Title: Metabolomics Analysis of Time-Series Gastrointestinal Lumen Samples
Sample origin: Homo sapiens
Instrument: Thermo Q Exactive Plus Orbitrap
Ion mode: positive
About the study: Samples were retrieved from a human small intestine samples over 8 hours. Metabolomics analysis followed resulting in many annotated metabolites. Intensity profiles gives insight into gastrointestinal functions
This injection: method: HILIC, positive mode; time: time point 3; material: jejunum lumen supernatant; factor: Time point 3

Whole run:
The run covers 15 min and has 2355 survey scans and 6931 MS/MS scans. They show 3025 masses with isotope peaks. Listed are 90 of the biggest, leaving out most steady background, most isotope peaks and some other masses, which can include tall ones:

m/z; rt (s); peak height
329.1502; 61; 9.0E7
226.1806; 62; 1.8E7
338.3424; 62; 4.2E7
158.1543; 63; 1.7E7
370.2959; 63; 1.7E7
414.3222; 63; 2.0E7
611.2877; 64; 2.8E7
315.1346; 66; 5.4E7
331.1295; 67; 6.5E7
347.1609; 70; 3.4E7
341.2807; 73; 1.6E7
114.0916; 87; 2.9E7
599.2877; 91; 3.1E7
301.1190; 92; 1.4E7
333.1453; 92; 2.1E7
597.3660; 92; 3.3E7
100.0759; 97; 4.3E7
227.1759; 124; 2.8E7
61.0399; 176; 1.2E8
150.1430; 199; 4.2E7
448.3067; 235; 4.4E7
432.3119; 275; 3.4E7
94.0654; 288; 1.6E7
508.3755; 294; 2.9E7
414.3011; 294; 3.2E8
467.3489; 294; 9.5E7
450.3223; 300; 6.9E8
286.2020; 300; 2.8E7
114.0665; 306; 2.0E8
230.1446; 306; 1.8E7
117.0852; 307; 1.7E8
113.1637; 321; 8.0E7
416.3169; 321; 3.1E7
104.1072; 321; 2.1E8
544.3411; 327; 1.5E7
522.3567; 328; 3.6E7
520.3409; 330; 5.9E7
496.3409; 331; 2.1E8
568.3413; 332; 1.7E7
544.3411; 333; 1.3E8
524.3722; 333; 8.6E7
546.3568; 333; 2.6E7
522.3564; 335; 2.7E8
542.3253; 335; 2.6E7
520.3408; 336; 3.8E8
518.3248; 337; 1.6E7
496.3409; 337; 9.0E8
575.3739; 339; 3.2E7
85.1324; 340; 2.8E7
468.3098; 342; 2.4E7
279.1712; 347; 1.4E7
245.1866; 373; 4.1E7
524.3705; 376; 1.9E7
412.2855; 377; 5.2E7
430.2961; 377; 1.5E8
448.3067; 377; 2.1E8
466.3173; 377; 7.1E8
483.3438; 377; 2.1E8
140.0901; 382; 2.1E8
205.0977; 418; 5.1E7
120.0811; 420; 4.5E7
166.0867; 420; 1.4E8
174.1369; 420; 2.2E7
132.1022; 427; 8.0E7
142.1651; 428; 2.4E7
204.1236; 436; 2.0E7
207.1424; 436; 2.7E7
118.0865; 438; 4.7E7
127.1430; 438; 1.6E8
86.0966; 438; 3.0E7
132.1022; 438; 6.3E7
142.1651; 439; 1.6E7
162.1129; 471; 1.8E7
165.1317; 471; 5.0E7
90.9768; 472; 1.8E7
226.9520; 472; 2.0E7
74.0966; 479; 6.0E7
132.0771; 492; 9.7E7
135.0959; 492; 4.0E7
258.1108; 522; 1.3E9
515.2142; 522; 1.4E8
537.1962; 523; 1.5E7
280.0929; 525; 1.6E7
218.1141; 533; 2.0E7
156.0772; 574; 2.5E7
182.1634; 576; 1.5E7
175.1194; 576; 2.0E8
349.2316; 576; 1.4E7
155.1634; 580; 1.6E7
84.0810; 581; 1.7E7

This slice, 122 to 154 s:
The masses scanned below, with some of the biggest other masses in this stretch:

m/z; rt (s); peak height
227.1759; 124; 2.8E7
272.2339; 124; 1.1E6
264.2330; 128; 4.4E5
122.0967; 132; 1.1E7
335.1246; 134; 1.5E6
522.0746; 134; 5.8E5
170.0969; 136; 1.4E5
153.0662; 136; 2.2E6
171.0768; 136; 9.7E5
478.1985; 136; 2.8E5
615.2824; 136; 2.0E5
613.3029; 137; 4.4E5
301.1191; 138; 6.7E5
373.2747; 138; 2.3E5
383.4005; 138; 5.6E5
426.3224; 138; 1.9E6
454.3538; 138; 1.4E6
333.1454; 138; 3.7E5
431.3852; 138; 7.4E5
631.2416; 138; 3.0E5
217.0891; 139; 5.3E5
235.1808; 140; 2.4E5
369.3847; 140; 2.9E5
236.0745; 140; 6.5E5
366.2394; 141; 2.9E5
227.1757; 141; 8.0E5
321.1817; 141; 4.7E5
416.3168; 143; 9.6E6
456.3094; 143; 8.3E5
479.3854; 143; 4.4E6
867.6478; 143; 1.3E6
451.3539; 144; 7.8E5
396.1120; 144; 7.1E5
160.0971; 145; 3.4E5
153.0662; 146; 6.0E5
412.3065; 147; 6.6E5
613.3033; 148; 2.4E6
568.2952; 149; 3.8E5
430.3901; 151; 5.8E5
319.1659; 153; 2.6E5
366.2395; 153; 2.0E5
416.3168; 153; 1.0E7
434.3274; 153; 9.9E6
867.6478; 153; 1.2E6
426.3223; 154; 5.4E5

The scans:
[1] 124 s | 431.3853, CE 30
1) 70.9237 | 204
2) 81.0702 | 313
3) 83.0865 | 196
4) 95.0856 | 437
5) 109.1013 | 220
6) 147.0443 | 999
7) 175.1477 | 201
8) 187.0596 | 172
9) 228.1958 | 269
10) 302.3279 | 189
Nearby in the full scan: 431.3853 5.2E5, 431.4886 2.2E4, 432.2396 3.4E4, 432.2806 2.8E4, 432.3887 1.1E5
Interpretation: Tentative composition C24H51N2O4+. A better scan would help confirm this.
Peak formulas, by exact mass:
  m/z 81.0702 C6H9+
  m/z 83.0865 C6H11+
  m/z 95.0856 C7H11+
  m/z 109.1013 C8H13+
  m/z 175.1477 C13H19+
  m/z 228.1958 C13H26NO2+

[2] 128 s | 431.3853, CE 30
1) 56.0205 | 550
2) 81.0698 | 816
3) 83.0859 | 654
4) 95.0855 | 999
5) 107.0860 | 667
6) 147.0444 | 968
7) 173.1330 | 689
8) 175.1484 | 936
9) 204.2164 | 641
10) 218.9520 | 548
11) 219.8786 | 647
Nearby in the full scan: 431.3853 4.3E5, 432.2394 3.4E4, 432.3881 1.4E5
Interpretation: Tentative composition C24H51N2O4+. A better scan would help confirm this.
Peak formulas, by exact mass:
  m/z 81.0698 C6H9+
  m/z 83.0859 C6H11+
  m/z 95.0855 C7H11+
  m/z 107.0860 C8H11+
  m/z 173.1330 C13H17+
  m/z 175.1484 C13H19+

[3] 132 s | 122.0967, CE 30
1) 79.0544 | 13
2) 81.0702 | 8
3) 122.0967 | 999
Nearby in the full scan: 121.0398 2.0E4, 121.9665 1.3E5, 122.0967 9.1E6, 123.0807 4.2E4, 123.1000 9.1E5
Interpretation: Composition C8H12N+; not identified further. A better scan would help confirm this.
Peak formulas, by exact mass:
  m/z 79.0544 C6H7+
  m/z 81.0702 C6H9+
  m/z 122.0967 C8H12N+ (precursor)

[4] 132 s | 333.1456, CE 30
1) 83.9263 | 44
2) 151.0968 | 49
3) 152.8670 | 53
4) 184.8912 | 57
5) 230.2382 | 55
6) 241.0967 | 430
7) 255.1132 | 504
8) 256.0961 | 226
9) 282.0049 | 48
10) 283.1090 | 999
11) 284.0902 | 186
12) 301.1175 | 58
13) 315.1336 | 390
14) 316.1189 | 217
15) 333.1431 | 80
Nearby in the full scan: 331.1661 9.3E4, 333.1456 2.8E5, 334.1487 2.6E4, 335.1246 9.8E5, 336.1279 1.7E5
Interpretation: Ion C17H21N2O5+, likely [M+H]+ of C17H20N2O5; structure open.
Peak formulas, by exact mass:
  m/z 151.0968 C6H15O4+
  m/z 255.1132 C15H15N2O2+
  m/z 283.1090 C16H15N2O3+
  m/z 316.1189 C17H18NO5+
  m/z 333.1431 C17H21N2O5+ (precursor)

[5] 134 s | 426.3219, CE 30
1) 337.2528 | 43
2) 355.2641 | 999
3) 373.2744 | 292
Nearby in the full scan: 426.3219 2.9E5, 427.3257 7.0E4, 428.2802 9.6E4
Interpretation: [M+NH4]+ of C24H40O5; best candidate, uncertain: cholic acid, CC(CCC(=O)O)C1CCC2C3C(O)CC4CC(O)CCC4(C)C3CC(O)C12C. Likely class: Steroids and steroid derivatives.
Peak formulas, by exact mass:
  m/z 337.2528 C24H33O+
  m/z 355.2641 C24H35O2+
  m/z 373.2744 C24H37O3+
Possible structures for C24H40O5 [M+NH4]+ (probability):
  cholic acid, CC(CCC(=O)O)C1CCC2C3C(O)CC4CC(O)CCC4(C)C3CC(O)C12C: 0.64
  avicholic acid, CC(CCC(=O)O)C1C(O)CC2C3C(O)CC4CC(O)CCC4(C)C3CCC21C: 0.04
  none of these: 0.32

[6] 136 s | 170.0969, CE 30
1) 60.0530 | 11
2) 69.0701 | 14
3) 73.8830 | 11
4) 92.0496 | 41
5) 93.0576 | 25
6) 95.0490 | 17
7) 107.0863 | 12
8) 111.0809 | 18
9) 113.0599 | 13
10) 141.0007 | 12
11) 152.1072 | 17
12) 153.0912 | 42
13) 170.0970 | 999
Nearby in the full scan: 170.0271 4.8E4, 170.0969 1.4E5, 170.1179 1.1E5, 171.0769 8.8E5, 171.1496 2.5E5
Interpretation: Composition C12H12N+; not identified further. The spectrum may be mixed.

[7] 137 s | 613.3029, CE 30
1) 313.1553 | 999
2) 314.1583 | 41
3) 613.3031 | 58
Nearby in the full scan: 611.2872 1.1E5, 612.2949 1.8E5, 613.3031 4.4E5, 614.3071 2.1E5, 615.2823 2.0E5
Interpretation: [M+H]+ of C35H40N4O6; a weak lead is C=CC1=C(C)C(=Cc2[nH]c(Cc3[nH]c(C=C4NC(=O)C(C=C)=C4C)c(C)c3CCC(=O)OC)c(CCC(=O)OC)c2C)NC1=O or something close to it. Likely class: Tetrapyrroles and derivatives.
Peak formulas, by exact mass:
  m/z 313.1553 C18H21N2O3+
  m/z 613.3031 C35H41N4O6+ (precursor)

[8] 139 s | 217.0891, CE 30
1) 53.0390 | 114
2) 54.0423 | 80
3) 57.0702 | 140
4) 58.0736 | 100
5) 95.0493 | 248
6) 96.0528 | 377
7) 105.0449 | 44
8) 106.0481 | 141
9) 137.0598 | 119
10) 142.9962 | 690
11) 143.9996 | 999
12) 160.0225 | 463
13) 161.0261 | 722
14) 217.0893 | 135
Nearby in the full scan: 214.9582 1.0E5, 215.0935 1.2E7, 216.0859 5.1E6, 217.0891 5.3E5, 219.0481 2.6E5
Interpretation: Reads as magnesium adduct ion (MgC4H16N3O4Na+).

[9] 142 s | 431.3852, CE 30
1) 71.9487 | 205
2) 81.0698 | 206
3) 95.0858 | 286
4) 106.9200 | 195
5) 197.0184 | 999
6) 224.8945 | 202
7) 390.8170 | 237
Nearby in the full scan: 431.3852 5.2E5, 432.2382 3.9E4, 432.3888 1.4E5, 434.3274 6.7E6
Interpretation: Small ions: 95.0858 C7H11+, 81.0698 C6H9+.

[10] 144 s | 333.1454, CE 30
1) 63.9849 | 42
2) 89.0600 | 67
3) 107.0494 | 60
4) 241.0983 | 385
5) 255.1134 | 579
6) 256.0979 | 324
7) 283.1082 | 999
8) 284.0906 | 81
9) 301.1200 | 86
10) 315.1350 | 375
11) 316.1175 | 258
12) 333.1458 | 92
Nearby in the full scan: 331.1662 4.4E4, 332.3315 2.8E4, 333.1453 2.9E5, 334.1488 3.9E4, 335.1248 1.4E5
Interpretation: Ion C17H21N2O5+, likely [M+H]+ of C17H20N2O5; structure open.
Peak formulas, by exact mass:
  m/z 107.0494 C7H7O+
  m/z 241.0983 C14H13N2O2+
  m/z 255.1134 C15H15N2O2+
  m/z 256.0979 C15H14NO3+
  m/z 283.1082 C16H15N2O3+
  m/z 301.1200 C16H17N2O4+
  m/z 315.1350 C17H19N2O4+
  m/z 333.1458 C17H21N2O5+ (precursor)

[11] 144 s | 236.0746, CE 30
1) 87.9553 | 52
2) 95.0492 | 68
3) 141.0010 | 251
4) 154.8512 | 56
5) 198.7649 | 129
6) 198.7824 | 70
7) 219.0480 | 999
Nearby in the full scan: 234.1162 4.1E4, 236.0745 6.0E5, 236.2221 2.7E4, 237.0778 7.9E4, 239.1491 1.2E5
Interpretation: Diphenylsulfone, O=S(=O)(c1ccccc1)c1ccccc1; C12H10O2S, [M+NH4]+. No standard was run. Likely class: Benzene and substituted derivatives.
Peak formulas, by exact mass:
  m/z 95.0492 C6H7O+
  m/z 141.0010 C6H5O2S+ from *S(=O)(=O)c1ccccc1
  m/z 219.0480 C12H11O2S+
Possible structures for C12H10O2S [M+NH4]+ (probability):
  Diphenylsulfone, O=S(=O)(c1ccccc1)c1ccccc1: 0.94
  none of these: 0.06

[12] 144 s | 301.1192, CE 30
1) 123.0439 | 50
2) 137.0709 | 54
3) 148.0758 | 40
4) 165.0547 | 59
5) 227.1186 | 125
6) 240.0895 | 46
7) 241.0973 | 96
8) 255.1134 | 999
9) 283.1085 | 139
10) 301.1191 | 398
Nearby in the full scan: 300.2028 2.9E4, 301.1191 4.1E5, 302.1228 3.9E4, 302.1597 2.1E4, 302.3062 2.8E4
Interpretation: Ion C16H17N2O4+, likely [M+H]+ of C16H16N2O4; structure open.
Peak formulas, by exact mass:
  m/z 123.0439 C7H7O2+
  m/z 137.0709 C7H9N2O+
  m/z 148.0758 C9H10NO+
  m/z 165.0547 C9H9O3+
  m/z 227.1186 C14H15N2O+
  m/z 241.0973 C14H13N2O2+
  m/z 255.1134 C15H15N2O2+
  m/z 283.1085 C16H15N2O3+
  m/z 301.1191 C16H17N2O4+ (precursor)
Possible structures for C16H16N2O4 [M+H]+ (probability):
  C=CC1=C(C)C(=CC2=C(C)C(=CCC(=O)O)C(=O)N2)NC1=O (in silico): 0.05
  C=CC1=C(C)C(=O)NC1=CC1=C(C)C(=CCC(=O)O)C(=O)N1 (in silico): 0.05
  none of these: 0.90

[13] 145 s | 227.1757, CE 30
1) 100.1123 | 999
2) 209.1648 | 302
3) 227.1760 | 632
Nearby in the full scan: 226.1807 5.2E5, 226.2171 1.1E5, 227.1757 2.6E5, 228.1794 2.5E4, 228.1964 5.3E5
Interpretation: Composition C12H23N2O2+; not identified further.
Peak formulas, by exact mass:
  m/z 100.1123 C6H14N+
  m/z 209.1648 C12H21N2O+
  m/z 227.1760 C12H23N2O2+ (precursor)

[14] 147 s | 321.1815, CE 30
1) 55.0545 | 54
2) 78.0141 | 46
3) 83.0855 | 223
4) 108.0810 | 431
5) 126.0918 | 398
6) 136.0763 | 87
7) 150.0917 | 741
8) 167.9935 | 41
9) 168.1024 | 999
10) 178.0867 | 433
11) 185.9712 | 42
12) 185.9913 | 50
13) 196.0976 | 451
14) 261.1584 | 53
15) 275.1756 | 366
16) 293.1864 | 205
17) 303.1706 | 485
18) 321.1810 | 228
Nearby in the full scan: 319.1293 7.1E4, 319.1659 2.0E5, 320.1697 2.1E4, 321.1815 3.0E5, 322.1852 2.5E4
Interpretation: Ion C17H25N2O4+, likely [M+H]+ of C17H24N2O4; structure open.
Peak formulas, by exact mass:
  m/z 55.0545 C4H7+
  m/z 83.0855 C6H11+
  m/z 108.0810 C7H10N+
  m/z 126.0918 C7H12NO+
  m/z 136.0763 C8H10NO+
  m/z 150.0917 C9H12NO+
  m/z 168.1024 C9H14NO2+
  m/z 178.0867 C10H12NO2+
  m/z 196.0976 C10H14NO3+
  m/z 275.1756 C16H23N2O2+
  m/z 293.1864 C16H25N2O3+
  m/z 303.1706 C17H23N2O3+
  m/z 321.1810 C17H25N2O4+ (precursor)

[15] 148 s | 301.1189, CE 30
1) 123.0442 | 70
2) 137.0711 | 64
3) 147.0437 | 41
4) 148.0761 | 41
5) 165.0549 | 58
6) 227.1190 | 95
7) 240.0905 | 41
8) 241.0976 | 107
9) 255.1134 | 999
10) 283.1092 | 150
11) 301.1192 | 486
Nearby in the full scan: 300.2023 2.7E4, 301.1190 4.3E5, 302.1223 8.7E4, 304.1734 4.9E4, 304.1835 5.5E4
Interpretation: Ion C16H17N2O4+, likely [M+H]+ of C16H16N2O4; structure open.
Peak formulas, by exact mass:
  m/z 123.0442 C7H7O2+
  m/z 137.0711 C7H9N2O+
  m/z 147.0437 C9H7O2+
  m/z 148.0761 C9H10NO+
  m/z 165.0549 C9H9O3+
  m/z 227.1190 C14H15N2O+
  m/z 241.0976 C14H13N2O2+
  m/z 255.1134 C15H15N2O2+
  m/z 283.1092 C16H15N2O3+
  m/z 301.1192 C16H17N2O4+ (precursor)
Possible structures for C16H16N2O4 [M+H]+ (probability):
  C=CC1=C(C)C(=CC2=C(C)C(=CCC(=O)O)C(=O)N2)NC1=O (in silico): 0.05
  C=CC1=C(C)C(=O)NC1=CC1=C(C)C(=CCC(=O)O)C(=O)N1 (in silico): 0.05
  none of these: 0.90

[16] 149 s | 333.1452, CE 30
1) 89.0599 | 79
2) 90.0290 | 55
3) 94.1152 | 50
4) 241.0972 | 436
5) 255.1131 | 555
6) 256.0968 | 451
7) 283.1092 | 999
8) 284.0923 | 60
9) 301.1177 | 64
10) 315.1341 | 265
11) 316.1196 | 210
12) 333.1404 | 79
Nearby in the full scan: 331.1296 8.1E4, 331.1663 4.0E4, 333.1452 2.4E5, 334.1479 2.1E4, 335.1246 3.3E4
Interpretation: Ion C17H21N2O5+, likely [M+H]+ of C17H20N2O5; structure open.
Peak formulas, by exact mass:
  m/z 241.0972 C14H13N2O2+
  m/z 255.1131 C15H15N2O2+
  m/z 256.0968 C15H14NO3+
  m/z 283.1092 C16H15N2O3+
  m/z 284.0923 C16H14NO4+
  m/z 315.1341 C17H19N2O4+
  m/z 316.1196 C17H18NO5+

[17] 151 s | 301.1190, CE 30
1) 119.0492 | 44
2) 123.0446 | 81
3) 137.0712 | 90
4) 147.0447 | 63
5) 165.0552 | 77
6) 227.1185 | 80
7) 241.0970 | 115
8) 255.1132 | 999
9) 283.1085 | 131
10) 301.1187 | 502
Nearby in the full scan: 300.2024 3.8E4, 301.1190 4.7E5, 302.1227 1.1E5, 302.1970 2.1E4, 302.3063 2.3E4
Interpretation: Ion C16H17N2O4+, likely [M+H]+ of C16H16N2O4; structure open.
Peak formulas, by exact mass:
  m/z 119.0492 C8H7O+
  m/z 123.0446 C7H7O2+
  m/z 137.0712 C7H9N2O+
  m/z 147.0447 C9H7O2+
  m/z 165.0552 C9H9O3+
  m/z 227.1185 C14H15N2O+
  m/z 241.0970 C14H13N2O2+
  m/z 255.1132 C15H15N2O2+
  m/z 283.1085 C16H15N2O3+
  m/z 301.1187 C16H17N2O4+ (precursor)
Possible structures for C16H16N2O4 [M+H]+ (probability):
  C=CC1=C(C)C(=CC2=C(C)C(=CCC(=O)O)C(=O)N2)NC1=O (in silico): 0.05
  C=CC1=C(C)C(=O)NC1=CC1=C(C)C(=CCC(=O)O)C(=O)N1 (in silico): 0.05
  none of these: 0.90

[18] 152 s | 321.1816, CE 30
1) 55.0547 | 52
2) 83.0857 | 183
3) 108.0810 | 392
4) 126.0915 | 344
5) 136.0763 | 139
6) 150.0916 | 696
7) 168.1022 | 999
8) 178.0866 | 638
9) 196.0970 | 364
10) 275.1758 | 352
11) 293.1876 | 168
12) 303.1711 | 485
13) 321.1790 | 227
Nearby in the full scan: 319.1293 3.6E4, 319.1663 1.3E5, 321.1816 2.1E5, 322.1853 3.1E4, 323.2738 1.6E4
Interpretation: Ion C17H25N2O4+, likely [M+H]+ of C17H24N2O4; structure open.
Peak formulas, by exact mass:
  m/z 55.0547 C4H7+
  m/z 83.0857 C6H11+
  m/z 108.0810 C7H10N+
  m/z 126.0915 C7H12NO+
  m/z 136.0763 C8H10NO+
  m/z 150.0916 C9H12NO+
  m/z 168.1022 C9H14NO2+
  m/z 178.0866 C10H12NO2+
  m/z 196.0970 C10H14NO3+
  m/z 275.1758 C16H23N2O2+
  m/z 293.1876 C16H25N2O3+
  m/z 303.1711 C17H23N2O3+
  m/z 321.1790 C17H25N2O4+ (precursor)

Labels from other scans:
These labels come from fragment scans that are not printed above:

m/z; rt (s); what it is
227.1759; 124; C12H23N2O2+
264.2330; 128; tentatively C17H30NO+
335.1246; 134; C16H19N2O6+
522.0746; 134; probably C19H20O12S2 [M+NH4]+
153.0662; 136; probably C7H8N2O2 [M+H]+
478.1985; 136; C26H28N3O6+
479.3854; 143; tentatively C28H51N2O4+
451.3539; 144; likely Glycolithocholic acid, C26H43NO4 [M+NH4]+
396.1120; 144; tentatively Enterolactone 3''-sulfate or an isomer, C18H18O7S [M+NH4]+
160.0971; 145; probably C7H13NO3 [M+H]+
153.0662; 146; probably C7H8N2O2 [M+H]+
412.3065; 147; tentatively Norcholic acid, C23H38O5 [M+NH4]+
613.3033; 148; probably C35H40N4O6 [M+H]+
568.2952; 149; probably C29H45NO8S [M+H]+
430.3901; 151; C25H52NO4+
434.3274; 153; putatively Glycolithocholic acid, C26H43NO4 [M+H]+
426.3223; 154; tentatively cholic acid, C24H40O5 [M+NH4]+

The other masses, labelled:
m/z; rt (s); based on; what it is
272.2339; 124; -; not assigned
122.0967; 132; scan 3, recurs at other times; probably C8H12N+ (perhaps background, or a peak's tail)
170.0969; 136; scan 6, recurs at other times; probably C12H12N+ (the spectrum may be mixed) (perhaps background, or a peak's tail)
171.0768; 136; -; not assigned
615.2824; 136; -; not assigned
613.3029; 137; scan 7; tentatively C=CC1=C(C)C(=Cc2[nH]c(Cc3[nH]c(C=C4NC(=O)C(C=C)=C4C)c(C)c3CCC(=O)OC)c(CCC(=O)OC)c2C)NC1=O or an isomer, C35H40N4O6 [M+H]+
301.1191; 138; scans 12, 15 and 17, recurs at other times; probably C16H16N2O4 [M+H]+ (perhaps background, or a peak's tail)
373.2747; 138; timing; probably [M+H-2H2O]+ of the molecule that gives 426.3224 (tentatively cholic acid)
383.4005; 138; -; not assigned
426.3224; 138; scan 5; tentatively cholic acid, C24H40O5 [M+NH4]+
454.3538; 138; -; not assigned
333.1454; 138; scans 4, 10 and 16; probably C17H20N2O5 [M+H]+
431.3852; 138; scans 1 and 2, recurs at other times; tentatively C24H51N2O4+ (perhaps background, or a peak's tail)
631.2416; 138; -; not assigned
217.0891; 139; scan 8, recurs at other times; probably a magnesium adduct ion (perhaps background, or a peak's tail)
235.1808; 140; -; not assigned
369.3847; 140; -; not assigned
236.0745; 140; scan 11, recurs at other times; Diphenylsulfone, C12H10O2S [M+NH4]+, usually a lab contaminant (perhaps background, or a peak's tail)
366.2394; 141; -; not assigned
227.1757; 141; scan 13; C12H23N2O2+
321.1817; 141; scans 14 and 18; probably C17H24N2O4 [M+H]+
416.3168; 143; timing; probably [M+H-H2O]+ of the molecule that gives 451.3539 (likely Glycolithocholic acid)
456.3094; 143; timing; probably [M+Na]+ of the molecule that gives 451.3539 (likely Glycolithocholic acid)
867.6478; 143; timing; probably [2M+H]+ of the molecule that gives 451.3539 (likely Glycolithocholic acid)
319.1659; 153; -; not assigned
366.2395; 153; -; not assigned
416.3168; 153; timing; probably [M+H-H2O]+ of the molecule that gives 434.3274 (putatively Glycolithocholic acid)
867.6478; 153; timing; probably [2M+H]+ of the molecule that gives 434.3274 (putatively Glycolithocholic acid)

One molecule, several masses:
- At 138 s, 2 masses probably come from one molecule, tentatively cholic acid (C24H40O5): 426.3224 [M+NH4]+ and 373.2747 [M+H-2H2O]+.
- At 144 s, 4 masses probably come from one molecule, likely Glycolithocholic acid (C26H43NO4): 451.3539 [M+NH4]+, 456.3094 [M+Na]+, 416.3168 [M+H-H2O]+ and 867.6478 [2M+H]+.
- At 153 s, 3 masses probably come from one molecule, putatively Glycolithocholic acid (C26H43NO4): 434.3274 [M+H]+, 416.3168 [M+H-H2O]+ and 867.6478 [2M+H]+.